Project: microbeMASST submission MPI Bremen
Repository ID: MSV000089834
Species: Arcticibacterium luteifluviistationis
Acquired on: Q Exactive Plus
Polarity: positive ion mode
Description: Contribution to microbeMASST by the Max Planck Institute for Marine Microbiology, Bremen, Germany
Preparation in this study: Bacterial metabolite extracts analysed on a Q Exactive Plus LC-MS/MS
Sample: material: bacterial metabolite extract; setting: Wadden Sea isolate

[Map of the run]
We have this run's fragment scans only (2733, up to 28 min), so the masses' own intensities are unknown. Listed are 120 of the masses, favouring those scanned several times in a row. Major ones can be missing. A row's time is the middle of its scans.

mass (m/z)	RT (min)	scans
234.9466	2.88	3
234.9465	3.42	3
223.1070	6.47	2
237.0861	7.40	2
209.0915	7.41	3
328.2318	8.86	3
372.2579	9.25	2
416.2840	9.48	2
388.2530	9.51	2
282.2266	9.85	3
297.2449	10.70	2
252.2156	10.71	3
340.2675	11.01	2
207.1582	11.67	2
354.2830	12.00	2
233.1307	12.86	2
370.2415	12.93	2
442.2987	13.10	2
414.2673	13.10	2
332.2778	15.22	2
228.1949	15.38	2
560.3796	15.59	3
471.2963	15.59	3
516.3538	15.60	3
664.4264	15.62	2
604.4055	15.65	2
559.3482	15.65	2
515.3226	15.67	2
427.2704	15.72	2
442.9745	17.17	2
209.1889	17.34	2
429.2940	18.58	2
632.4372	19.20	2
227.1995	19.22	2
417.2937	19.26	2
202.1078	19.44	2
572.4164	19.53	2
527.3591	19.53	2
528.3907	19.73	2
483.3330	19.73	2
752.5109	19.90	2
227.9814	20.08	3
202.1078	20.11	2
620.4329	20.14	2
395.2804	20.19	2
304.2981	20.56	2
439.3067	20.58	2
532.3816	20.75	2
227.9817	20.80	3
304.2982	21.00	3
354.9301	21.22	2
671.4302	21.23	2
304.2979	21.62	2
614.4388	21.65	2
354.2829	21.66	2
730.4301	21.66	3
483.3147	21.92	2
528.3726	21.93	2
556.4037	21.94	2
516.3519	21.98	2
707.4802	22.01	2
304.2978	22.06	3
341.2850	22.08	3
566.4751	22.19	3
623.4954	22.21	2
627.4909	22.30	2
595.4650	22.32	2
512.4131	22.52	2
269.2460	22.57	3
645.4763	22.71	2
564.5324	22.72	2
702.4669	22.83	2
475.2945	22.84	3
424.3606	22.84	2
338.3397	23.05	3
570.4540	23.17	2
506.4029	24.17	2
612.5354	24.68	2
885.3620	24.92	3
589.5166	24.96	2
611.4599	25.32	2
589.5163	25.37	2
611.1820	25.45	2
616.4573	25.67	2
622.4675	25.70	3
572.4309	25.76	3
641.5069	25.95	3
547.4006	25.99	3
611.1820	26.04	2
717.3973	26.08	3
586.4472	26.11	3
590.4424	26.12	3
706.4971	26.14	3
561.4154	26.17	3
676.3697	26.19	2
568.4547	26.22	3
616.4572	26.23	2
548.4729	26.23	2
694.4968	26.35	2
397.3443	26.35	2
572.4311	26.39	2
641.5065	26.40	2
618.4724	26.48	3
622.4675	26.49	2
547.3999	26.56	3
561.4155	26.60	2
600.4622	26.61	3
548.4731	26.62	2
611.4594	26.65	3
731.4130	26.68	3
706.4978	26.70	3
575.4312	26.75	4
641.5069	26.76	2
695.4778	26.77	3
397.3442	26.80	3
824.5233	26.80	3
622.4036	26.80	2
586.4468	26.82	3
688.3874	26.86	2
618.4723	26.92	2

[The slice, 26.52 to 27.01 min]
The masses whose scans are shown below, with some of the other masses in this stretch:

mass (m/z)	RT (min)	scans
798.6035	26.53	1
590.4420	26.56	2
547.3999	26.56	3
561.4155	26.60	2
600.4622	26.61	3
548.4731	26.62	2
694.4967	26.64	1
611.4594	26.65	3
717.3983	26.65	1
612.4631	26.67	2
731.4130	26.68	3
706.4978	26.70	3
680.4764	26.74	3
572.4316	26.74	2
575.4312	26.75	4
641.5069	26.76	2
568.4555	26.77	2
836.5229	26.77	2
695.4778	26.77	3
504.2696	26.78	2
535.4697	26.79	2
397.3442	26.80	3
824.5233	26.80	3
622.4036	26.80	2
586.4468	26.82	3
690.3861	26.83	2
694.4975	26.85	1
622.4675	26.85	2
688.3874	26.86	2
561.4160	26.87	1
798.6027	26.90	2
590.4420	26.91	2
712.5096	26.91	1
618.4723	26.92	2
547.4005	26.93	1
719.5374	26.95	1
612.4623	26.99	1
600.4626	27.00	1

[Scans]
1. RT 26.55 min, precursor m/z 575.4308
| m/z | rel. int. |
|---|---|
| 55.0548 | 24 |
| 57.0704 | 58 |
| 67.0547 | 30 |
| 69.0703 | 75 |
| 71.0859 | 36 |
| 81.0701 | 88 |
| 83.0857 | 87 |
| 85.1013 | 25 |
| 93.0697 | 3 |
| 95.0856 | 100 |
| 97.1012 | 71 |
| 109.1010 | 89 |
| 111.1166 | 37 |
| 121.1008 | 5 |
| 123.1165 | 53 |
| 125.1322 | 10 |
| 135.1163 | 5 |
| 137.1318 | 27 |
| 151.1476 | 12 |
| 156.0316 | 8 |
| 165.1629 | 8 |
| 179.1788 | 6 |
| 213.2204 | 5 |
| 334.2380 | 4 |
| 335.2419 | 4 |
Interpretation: Best ion formula, uncertain: C32H63O6S+. Another ion of the same compound would help confirm this.
Peak assignments: 55.0548 C4H7+ | 57.0704 C4H9+ | 67.0547 C5H7+ | 69.0703 C5H9+ | 71.0859 C5H11+ | 81.0701 C6H9+ | 83.0857 C6H11+ | 85.1013 C6H13+ | 95.0856 C7H11+ | 97.1012 C7H13+ | 109.1010 C8H13+ | 111.1166 C8H15+ | 121.1008 C9H13+ | 123.1165 C9H15+ | 125.1322 C9H17+ | 135.1163 C10H15+ | 137.1318 C10H17+ | 151.1476 C11H19+ | 165.1629 C12H21+ | 179.1788 C13H23+ | 213.2204 C14H29O+

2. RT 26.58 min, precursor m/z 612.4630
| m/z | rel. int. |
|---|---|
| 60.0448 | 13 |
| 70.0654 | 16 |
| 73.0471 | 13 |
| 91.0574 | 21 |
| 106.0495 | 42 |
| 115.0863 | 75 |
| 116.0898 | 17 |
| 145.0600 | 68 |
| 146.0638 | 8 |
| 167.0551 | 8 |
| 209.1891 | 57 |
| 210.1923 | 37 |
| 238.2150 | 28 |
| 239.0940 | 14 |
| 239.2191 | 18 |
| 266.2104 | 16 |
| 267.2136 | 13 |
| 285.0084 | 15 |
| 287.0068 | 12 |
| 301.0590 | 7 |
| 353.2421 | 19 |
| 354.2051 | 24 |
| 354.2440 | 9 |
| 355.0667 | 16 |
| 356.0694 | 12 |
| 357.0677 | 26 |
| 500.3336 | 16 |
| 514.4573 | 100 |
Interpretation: Likely formula C34H62N2O7 ([M+H]+, ion C34H63N2O7+). Class: Carboxylic acids and derivatives. What was isolated is the M+1 isotope of that ion.

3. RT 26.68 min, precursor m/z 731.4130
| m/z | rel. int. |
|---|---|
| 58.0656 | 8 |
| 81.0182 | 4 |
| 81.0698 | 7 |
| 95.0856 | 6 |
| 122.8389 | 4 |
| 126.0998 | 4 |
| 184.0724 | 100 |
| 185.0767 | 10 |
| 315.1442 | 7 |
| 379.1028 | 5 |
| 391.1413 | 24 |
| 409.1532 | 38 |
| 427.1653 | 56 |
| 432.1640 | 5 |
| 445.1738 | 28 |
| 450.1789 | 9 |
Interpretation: Fragments with one fitting formula: 95.0856 C7H11+, 81.0698 C6H9+, 58.0656 C3H8N+.

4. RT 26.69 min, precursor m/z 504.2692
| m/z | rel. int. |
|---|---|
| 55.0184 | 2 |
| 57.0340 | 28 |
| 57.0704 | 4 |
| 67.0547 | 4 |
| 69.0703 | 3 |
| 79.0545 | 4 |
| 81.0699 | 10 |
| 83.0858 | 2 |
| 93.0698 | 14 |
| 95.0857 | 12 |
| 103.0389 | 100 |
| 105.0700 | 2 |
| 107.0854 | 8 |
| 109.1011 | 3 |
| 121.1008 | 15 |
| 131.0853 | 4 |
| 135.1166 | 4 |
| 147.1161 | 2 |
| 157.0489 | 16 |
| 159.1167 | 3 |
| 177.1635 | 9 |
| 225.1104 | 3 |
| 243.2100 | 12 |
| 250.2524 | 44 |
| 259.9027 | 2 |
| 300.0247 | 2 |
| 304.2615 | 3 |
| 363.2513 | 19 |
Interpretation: Likely formula C24H42NO8P ([M+H]+, ion C24H43NO8P+). Class: Glycerophospholipids.
Structure candidates for C24H42NO8P [M+H]+, most likely first: 7% CCCCCC=CCC=CCC=CCCCCC(=O)OC(COC=O)COP(=O)(O)OCCN (in silico) | 7% CCCCCC=CCC=CCC=CCCCCC(=O)OCC(COP(=O)(O)OCCN)OC=O (in silico) | 86% something else
Peak assignments: 57.0340 C3H5O+ | 57.0704 C4H9+ | 67.0547 C5H7+ | 79.0545 C6H7+ | 81.0699 C6H9+ | 93.0698 C7H9+ | 95.0857 C7H11+ | 103.0389 C4H7O3+ | 107.0854 C8H11+ | 121.1008 C9H13+ | 157.0489 C7H9O4+ | 177.1635 C13H21+ | 243.2100 C18H27+ | 250.2524 C17H32N+ | 363.2513 C22H35O4+

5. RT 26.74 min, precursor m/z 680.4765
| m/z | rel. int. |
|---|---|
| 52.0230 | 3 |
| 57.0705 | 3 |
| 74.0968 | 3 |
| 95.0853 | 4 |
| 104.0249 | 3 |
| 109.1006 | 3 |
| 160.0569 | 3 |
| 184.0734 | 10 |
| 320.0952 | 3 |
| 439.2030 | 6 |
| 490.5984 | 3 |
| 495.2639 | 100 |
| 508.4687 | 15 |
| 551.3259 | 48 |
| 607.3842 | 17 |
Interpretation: Tentatively Tris(2,4-di-tert-butylphenyl)phosphate, CC(C)(C)c1ccc(OP(=O)(Oc2ccc(C(C)(C)C)cc2C(C)(C)C)Oc2ccc(C(C)(C)C)cc2C(C)(C)C)c(C(C)(C)C)c1 (C42H63O4P, [M+NH4]+). Class: Organic phosphoric acids and derivatives.
Structure candidates for C42H63O4P [M+NH4]+, most likely first: 61% Tris(2,4-di-tert-butylphenyl)phosphate, CC(C)(C)c1ccc(OP(=O)(Oc2ccc(C(C)(C)C)cc2C(C)(C)C)Oc2ccc(C(C)(C)C)cc2C(C)(C)C)c(C(C)(C)C)c1 | 39% something else
Peak assignments: 184.0734 C5H15NO4P+ | 439.2030 C26H32O4P+ | 495.2639 C30H40O4P+ | 551.3259 C34H48O4P+

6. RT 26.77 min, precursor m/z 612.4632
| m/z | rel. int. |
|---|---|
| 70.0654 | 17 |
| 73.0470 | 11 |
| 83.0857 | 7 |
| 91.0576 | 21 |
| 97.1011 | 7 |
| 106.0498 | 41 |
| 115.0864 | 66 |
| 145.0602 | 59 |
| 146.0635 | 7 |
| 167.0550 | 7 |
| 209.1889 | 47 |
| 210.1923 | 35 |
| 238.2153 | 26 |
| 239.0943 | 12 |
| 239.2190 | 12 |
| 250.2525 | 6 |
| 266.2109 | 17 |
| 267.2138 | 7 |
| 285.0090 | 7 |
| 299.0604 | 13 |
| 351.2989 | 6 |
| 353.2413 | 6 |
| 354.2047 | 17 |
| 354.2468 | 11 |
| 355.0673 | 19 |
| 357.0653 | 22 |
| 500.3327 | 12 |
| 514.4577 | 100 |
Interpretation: Likely formula C34H62N2O7 ([M+H]+, ion C34H63N2O7+). Class: Carboxylic acids and derivatives. What was isolated is the M+1 isotope of that ion.

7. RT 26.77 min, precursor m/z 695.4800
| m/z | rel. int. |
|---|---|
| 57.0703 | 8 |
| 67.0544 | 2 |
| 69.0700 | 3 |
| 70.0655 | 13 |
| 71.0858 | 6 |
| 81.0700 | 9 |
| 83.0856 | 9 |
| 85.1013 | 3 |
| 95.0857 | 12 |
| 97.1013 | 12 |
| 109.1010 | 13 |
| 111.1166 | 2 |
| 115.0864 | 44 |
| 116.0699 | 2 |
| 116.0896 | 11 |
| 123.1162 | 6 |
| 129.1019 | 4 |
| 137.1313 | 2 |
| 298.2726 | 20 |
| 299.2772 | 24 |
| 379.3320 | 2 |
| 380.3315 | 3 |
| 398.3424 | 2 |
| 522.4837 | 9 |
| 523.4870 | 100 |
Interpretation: Fragments with one fitting formula: 123.1162 C9H15+, 115.0864 C5H11N2O+, 109.1010 C8H13+, 97.1013 C7H13+, 95.0857 C7H11+, 83.0856 C6H11+, 81.0700 C6H9+, 71.0858 C5H11+, 70.0655 C4H8N+, 57.0703 C4H9+. Tentative formulas, best first: C38H67N2O9+ 0.40.

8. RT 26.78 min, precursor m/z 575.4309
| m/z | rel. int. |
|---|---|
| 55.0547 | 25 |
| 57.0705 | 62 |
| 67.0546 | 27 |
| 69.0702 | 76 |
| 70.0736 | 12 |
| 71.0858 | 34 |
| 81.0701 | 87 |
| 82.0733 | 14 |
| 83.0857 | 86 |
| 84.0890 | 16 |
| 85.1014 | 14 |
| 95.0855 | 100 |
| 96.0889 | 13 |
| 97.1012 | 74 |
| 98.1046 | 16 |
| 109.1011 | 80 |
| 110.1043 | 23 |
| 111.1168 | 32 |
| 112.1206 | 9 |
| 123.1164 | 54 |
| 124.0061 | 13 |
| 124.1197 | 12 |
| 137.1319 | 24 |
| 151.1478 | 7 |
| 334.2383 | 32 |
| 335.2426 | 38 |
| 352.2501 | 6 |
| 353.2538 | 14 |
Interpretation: Best ion formula, uncertain: C32H63O6S+. Another ion of the same compound would help confirm this.
Peak assignments: 55.0547 C4H7+ | 57.0705 C4H9+ | 67.0546 C5H7+ | 69.0702 C5H9+ | 71.0858 C5H11+ | 81.0701 C6H9+ | 83.0857 C6H11+ | 85.1014 C6H13+ | 95.0855 C7H11+ | 97.1012 C7H13+ | 109.1011 C8H13+ | 111.1168 C8H15+ | 123.1164 C9H15+ | 137.1319 C10H17+ | 151.1478 C11H19+ | 335.2426 C17H35O6+

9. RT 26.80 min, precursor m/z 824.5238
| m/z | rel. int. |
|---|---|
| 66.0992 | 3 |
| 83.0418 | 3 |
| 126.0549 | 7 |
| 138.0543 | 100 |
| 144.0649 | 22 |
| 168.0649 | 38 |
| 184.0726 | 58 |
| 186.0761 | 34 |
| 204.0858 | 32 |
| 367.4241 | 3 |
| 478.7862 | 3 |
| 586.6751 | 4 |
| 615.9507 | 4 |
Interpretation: Fragments with one fitting formula: 144.0649 C6H10NO3+, 126.0549 C6H8NO2+.

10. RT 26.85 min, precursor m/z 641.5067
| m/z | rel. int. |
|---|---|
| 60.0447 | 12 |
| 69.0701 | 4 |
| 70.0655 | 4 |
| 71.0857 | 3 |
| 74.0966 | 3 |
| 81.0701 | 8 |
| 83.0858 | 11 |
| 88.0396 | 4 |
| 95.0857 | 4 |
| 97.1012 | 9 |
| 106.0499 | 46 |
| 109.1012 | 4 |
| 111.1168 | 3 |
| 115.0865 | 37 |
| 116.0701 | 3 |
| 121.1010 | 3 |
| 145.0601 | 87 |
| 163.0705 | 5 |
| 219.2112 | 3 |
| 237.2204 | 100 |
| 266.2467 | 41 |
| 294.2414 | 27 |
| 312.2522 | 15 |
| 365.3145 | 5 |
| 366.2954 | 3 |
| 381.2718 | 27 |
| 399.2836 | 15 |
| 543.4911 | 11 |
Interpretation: Likely formula C36H68N2O7 ([M+H]+, ion C36H69N2O7+). Class: Carboxylic acids and derivatives.
Structure candidates for C36H68N2O7 [M+H]+, most likely first: 10% CC(C)CCCCCCCCCCCC(=O)OC(CCCCCCCCCCC(C)C)CC(=O)NCC(=O)NC(CO)C(=O)O | 8% Topostin D (D640), CCCCCCCCCCCCCC(CC(=O)NCC(=O)NC(CO)C(=O)O)OC(=O)CCCCCCCCCCCC(C)C | 82% something else
Peak assignments: 60.0447 C2H6NO+ | 81.0701 C6H9+ | 83.0858 C6H11+ | 88.0396 C3H6NO2+ | 95.0857 C7H11+ | 97.1012 C7H13+ | 106.0499 C3H8NO3+ | 115.0865 C5H11N2O+ | 145.0601 C5H9N2O3+ | 163.0705 C5H11N2O4+ | 237.2204 C16H29O+ | 266.2467 C17H32NO+ | 294.2414 C18H32NO2+ | 312.2522 C18H34NO3+ | 365.3145 C22H41N2O2+ | 399.2836 C21H39N2O5+

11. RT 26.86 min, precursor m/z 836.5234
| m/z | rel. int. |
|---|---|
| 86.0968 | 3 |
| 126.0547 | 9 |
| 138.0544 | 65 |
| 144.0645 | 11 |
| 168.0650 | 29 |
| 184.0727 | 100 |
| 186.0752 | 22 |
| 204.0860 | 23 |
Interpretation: Fragments with one fitting formula: 168.0650 C8H10NO3+, 138.0544 C7H8NO2+, 126.0547 C6H8NO2+.

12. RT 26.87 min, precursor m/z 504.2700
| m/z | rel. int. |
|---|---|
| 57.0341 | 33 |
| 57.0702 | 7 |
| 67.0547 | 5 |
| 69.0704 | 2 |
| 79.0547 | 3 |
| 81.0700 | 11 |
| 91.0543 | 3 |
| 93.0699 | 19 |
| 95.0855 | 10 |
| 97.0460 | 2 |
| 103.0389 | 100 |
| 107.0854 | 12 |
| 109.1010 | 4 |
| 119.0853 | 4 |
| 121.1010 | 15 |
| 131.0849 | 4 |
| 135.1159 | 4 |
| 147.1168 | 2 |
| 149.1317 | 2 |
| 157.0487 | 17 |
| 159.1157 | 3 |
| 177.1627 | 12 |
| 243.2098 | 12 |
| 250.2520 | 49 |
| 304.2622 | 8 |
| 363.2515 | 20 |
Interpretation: Likely formula C24H42NO8P ([M+H]+, ion C24H43NO8P+). Class: Glycerophospholipids.
Structure candidates for C24H42NO8P [M+H]+, most likely first: 7% CCCCCC=CCC=CCC=CCCCCC(=O)OC(COC=O)COP(=O)(O)OCCN (in silico) | 7% CCCCCC=CCC=CCC=CCCCCC(=O)OCC(COP(=O)(O)OCCN)OC=O (in silico) | 86% something else
Peak assignments: 57.0341 C3H5O+ | 57.0702 C4H9+ | 67.0547 C5H7+ | 81.0700 C6H9+ | 93.0699 C7H9+ | 95.0855 C7H11+ | 103.0389 C4H7O3+ | 107.0854 C8H11+ | 121.1010 C9H13+ | 135.1159 C10H15+ | 157.0487 C7H9O4+ | 177.1627 C13H21+ | 243.2098 C18H27+ | 250.2520 C17H32N+ | 304.2622 C20H34NO+ | 363.2515 C22H35O4+

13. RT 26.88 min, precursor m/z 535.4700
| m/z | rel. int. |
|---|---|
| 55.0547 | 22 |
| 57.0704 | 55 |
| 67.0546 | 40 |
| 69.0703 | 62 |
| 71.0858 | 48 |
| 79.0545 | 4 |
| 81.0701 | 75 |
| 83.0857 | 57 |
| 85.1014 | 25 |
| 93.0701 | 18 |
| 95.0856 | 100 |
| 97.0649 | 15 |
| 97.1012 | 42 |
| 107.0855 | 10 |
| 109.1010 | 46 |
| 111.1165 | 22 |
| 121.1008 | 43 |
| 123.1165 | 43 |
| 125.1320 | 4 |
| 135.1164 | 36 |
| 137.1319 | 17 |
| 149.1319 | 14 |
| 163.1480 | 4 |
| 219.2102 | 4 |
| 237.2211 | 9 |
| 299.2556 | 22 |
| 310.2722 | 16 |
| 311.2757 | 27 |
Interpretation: Likely formula C34H64O5 ([M+H-H2O]+, ion C34H63O4+). Class: Glycerolipids.
Peak assignments: 55.0547 C4H7+ | 57.0704 C4H9+ | 67.0546 C5H7+ | 69.0703 C5H9+ | 71.0858 C5H11+ | 81.0701 C6H9+ | 83.0857 C6H11+ | 85.1014 C6H13+ | 93.0701 C7H9+ | 95.0856 C7H11+ | 97.0649 C6H9O+ | 97.1012 C7H13+ | 107.0855 C8H11+ | 109.1010 C8H13+ | 111.1165 C8H15+ | 121.1008 C9H13+ | 123.1165 C9H15+ | 125.1320 C9H17+ | 135.1164 C10H15+ | 137.1319 C10H17+ | 149.1319 C11H17+ | 163.1480 C12H19+ | 237.2211 C16H29O+

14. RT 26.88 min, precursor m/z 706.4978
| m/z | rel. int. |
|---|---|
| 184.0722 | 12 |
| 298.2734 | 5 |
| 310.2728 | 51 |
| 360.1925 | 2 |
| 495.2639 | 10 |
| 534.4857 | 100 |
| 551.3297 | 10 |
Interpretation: A weak lead: PS O-31:1, C37H72NO9P, [M+H]+.
Peak assignments: 184.0722 C5H15NO4P+ | 298.2734 C18H36NO2+ | 310.2728 C19H36NO2+ | 534.4857 C34H64NO3+

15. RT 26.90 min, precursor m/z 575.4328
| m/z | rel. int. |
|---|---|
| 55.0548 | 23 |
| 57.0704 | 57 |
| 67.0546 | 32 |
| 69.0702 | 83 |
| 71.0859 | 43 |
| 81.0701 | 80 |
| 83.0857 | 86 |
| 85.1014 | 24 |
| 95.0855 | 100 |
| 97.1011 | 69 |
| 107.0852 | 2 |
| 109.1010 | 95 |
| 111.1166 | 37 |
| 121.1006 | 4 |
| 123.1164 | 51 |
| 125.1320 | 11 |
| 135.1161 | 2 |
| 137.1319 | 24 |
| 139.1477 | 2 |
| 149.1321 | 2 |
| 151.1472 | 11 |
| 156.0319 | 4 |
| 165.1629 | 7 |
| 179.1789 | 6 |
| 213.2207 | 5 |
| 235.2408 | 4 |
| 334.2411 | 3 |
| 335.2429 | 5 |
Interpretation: Best ion formula, uncertain: C32H63O6S+. Another ion of the same compound would help confirm this.
Peak assignments: 55.0548 C4H7+ | 57.0704 C4H9+ | 67.0546 C5H7+ | 69.0702 C5H9+ | 71.0859 C5H11+ | 81.0701 C6H9+ | 83.0857 C6H11+ | 85.1014 C6H13+ | 95.0855 C7H11+ | 97.1011 C7H13+ | 109.1010 C8H13+ | 111.1166 C8H15+ | 123.1164 C9H15+ | 125.1320 C9H17+ | 137.1319 C10H17+ | 151.1472 C11H19+ | 165.1629 C12H21+ | 179.1789 C13H23+ | 213.2207 C14H29O+ | 235.2408 C17H31+ | 335.2429 C17H35O6+

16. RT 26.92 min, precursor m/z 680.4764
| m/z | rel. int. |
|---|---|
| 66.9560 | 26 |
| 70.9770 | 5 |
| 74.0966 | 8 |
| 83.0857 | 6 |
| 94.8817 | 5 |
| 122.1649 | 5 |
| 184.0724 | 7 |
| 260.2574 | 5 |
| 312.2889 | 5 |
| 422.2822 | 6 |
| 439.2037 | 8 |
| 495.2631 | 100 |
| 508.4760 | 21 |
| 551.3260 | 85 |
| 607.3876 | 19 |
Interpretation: Best ion formula, uncertain: C42H67NO4P+. Another ion of the same compound would help confirm this.
Peak assignments: 83.0857 C6H11+ | 184.0724 C5H15NO4P+ | 422.2822 C24H41NO3P+ | 439.2037 C26H32O4P+ | 495.2631 C30H40O4P+ | 551.3260 C34H48O4P+ | 607.3876 C38H56O4P+ (C4H11N lost)

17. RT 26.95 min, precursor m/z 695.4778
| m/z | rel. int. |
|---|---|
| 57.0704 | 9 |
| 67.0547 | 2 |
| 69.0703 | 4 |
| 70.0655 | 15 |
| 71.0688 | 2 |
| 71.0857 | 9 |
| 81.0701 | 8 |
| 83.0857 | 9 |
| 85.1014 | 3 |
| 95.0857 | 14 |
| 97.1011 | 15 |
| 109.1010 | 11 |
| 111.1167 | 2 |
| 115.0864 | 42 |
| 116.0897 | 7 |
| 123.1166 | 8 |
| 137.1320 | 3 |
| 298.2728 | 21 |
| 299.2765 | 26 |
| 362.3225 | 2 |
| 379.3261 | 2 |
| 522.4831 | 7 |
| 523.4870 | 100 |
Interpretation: Best ion formula, uncertain: C36H68N2NaO9+. Another ion of the same compound would help confirm this.

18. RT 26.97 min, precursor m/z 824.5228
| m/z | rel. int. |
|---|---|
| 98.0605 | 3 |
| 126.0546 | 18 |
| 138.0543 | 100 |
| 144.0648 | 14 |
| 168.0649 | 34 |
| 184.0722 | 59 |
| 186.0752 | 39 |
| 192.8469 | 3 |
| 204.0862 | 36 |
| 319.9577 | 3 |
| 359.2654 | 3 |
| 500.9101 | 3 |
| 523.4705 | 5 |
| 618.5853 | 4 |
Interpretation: Fragments with one fitting formula: 144.0648 C6H10NO3+, 126.0546 C6H8NO2+.

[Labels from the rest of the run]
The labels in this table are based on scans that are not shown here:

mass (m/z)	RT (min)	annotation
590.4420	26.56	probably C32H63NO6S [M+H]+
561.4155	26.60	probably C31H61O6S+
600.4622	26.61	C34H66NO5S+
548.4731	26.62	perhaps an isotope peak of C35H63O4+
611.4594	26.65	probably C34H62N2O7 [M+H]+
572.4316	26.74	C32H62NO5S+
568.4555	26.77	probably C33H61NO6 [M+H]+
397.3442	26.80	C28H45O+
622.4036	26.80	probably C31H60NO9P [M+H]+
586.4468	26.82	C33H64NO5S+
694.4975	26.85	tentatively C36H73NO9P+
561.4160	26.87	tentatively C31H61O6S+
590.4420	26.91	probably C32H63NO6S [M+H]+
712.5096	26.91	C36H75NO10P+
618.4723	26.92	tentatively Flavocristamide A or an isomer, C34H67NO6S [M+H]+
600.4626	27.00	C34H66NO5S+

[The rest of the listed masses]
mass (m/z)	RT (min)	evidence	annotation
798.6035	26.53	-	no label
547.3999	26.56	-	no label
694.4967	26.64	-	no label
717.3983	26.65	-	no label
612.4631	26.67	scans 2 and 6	perhaps an isotope peak of C34H63N2O7+
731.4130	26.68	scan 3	no label
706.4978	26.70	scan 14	tentatively PS O-31:1, C37H72NO9P [M+H]+
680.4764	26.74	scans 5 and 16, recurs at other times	tentatively Tris(2,4-di-tert-butylphenyl)phosphate, C42H63O4P [M+NH4]+, usually a lab contaminant (perhaps background, or a peak's tail)
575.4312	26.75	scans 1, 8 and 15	tentatively C32H63O6S+
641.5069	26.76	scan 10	probably C36H68N2O7 [M+H]+
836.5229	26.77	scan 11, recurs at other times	no label (perhaps background, or a peak's tail)
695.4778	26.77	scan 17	tentatively C36H68N2NaO9+
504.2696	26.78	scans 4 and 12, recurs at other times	probably C24H42NO8P [M+H]+ (perhaps background, or a peak's tail)
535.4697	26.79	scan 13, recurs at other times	probably C34H64O5 [M+H-H2O]+ (perhaps background, or a peak's tail)
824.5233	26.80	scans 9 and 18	no label
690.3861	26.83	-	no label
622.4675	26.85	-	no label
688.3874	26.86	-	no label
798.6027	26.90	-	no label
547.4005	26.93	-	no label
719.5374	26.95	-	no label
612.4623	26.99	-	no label